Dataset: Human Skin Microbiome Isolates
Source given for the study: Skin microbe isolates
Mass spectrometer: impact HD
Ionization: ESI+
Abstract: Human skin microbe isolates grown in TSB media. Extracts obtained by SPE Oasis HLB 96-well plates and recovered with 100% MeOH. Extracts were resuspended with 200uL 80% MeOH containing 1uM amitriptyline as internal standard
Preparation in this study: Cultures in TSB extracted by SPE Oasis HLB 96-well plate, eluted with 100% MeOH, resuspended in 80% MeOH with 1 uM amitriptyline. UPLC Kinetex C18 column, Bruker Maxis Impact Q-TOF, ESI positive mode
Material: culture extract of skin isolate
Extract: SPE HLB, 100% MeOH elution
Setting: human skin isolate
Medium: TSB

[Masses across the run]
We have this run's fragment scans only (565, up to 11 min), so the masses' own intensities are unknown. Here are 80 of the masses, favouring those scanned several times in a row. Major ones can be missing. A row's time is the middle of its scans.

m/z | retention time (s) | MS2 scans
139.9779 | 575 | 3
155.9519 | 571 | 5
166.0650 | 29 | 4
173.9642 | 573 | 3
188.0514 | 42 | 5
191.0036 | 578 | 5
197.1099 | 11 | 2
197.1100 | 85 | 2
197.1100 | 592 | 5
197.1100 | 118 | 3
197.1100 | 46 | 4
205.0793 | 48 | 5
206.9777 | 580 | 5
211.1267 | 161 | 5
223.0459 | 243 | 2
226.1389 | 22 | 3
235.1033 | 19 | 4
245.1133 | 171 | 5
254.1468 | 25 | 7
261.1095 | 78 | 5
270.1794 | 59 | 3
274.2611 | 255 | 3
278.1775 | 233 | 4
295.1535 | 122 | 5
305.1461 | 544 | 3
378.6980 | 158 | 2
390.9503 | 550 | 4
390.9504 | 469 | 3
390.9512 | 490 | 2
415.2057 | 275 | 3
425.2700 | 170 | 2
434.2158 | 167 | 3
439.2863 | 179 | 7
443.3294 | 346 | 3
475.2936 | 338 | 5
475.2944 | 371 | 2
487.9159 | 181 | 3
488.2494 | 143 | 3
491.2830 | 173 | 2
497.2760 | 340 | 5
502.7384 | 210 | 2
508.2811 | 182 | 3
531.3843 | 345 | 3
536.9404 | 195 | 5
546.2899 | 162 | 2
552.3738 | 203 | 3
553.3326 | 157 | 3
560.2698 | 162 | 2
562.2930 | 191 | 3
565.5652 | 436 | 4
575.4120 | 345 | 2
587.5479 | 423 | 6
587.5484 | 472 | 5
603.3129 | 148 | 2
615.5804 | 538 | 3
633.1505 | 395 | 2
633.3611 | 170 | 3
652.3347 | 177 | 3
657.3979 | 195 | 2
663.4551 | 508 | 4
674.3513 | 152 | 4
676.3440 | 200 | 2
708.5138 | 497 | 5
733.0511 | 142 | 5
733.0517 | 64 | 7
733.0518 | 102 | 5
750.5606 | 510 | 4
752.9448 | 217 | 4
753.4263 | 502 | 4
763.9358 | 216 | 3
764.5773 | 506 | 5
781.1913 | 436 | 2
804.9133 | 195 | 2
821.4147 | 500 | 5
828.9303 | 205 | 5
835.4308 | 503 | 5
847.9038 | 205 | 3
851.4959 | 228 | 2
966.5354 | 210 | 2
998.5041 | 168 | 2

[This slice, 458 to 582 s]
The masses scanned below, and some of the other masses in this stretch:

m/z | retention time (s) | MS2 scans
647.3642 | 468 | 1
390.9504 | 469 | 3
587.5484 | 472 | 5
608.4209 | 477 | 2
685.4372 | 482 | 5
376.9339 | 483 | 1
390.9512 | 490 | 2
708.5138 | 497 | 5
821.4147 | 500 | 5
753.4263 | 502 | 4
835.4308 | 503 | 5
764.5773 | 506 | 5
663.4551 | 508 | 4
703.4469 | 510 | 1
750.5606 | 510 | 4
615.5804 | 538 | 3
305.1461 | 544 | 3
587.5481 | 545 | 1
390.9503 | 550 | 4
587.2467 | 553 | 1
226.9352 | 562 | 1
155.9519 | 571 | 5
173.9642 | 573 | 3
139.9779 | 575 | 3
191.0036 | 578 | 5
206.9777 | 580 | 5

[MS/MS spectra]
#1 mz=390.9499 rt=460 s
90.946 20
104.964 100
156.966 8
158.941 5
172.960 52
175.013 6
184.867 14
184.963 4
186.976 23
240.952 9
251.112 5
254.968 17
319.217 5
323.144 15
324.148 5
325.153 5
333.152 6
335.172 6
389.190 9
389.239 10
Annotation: Likely inorganic or metal-containing ion.

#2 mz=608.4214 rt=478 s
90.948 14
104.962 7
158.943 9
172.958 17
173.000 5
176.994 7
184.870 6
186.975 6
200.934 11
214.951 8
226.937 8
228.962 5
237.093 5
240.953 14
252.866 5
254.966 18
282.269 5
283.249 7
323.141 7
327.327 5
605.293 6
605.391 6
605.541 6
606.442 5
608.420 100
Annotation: Ion formula probably C31H64NO6P2+. A better scan would help confirm this.

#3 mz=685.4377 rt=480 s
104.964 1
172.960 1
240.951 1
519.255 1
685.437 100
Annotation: The ion is C42H63NaO4P+. This ion alone may not settle the call.

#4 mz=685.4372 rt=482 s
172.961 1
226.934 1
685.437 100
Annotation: The ion is C42H63NaO4P+. This ion alone may not settle the call.

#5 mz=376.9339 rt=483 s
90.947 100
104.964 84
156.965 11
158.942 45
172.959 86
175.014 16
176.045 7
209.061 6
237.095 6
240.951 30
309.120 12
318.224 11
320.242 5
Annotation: Likely inorganic or metal-containing ion.

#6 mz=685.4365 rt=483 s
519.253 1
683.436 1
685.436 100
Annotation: The ion is C42H63NaO4P+. This ion alone may not settle the call.

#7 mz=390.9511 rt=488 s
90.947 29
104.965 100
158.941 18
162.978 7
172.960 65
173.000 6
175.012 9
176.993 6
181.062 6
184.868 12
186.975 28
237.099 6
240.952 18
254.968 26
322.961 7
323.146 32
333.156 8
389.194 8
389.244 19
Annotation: Likely inorganic or metal-containing ion.

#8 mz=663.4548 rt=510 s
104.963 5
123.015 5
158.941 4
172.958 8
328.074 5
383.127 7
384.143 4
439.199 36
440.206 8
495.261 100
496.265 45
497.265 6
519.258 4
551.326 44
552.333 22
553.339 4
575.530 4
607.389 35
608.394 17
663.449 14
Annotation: The ion is C42H64O4P+. A better scan would help confirm this.

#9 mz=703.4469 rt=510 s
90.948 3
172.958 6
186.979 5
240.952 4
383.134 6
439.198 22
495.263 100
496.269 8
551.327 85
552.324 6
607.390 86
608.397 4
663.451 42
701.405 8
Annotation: Peaks explained: 495.263 C28H41NaO4P+, 186.979 C6H4O5P+. Ion formula probably C42H65NaO5P+.

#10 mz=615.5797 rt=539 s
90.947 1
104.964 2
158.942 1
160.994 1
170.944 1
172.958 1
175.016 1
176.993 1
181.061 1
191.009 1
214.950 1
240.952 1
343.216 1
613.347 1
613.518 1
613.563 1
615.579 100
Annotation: Likely inorganic or metal-containing ion. A better scan would help confirm this.

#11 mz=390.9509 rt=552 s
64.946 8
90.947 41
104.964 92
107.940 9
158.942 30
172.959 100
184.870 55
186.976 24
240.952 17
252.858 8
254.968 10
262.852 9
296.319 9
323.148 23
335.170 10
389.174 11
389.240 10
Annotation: Likely inorganic or metal-containing ion.

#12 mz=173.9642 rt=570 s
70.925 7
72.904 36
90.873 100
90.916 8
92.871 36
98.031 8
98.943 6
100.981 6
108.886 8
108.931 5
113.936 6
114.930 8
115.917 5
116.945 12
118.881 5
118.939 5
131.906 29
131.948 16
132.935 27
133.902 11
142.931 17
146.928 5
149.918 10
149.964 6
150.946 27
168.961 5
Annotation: Likely inorganic or metal-containing ion.

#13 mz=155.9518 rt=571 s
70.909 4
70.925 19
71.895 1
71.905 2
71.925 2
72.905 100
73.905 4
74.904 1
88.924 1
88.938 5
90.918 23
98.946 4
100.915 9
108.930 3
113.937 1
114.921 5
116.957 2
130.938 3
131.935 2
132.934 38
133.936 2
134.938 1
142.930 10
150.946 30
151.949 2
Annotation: Likely inorganic or metal-containing ion.

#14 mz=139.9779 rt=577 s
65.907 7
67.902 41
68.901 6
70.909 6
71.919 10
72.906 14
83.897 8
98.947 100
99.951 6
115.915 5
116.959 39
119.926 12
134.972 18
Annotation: Likely inorganic or metal-containing ion.

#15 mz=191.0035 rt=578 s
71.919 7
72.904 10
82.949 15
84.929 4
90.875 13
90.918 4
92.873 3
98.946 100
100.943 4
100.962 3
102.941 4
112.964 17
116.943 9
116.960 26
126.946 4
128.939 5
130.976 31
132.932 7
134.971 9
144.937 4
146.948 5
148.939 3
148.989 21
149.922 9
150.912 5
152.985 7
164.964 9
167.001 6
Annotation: Likely inorganic or metal-containing ion.

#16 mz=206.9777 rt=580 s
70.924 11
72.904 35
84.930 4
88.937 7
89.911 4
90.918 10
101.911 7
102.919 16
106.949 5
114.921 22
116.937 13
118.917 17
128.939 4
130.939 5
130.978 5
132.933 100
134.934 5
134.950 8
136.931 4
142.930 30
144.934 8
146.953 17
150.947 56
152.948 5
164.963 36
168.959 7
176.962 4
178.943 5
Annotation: Likely inorganic or metal-containing ion.

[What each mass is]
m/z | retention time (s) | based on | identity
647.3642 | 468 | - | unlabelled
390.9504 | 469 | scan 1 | probably an inorganic or metal-containing ion
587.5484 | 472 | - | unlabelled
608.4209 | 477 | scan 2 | tentatively C31H64NO6P2+
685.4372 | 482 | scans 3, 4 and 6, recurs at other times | probably C42H63NaO4P+ (perhaps background, or a peak's tail)
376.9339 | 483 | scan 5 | probably an inorganic or metal-containing ion
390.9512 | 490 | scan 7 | probably an inorganic or metal-containing ion
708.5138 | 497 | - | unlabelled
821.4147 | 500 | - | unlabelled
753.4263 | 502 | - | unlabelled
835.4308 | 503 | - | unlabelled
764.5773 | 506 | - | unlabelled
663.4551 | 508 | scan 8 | probably C42H64O4P+
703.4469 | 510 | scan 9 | tentatively C42H65NaO5P+
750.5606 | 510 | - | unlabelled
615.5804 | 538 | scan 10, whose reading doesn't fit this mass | unlabelled
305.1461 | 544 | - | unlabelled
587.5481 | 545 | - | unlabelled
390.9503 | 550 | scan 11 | probably an inorganic or metal-containing ion
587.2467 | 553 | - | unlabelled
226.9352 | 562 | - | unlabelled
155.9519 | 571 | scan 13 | probably an inorganic or metal-containing ion
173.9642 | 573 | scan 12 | probably an inorganic or metal-containing ion
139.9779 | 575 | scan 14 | probably an inorganic or metal-containing ion
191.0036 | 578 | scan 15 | probably an inorganic or metal-containing ion
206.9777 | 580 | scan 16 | probably an inorganic or metal-containing ion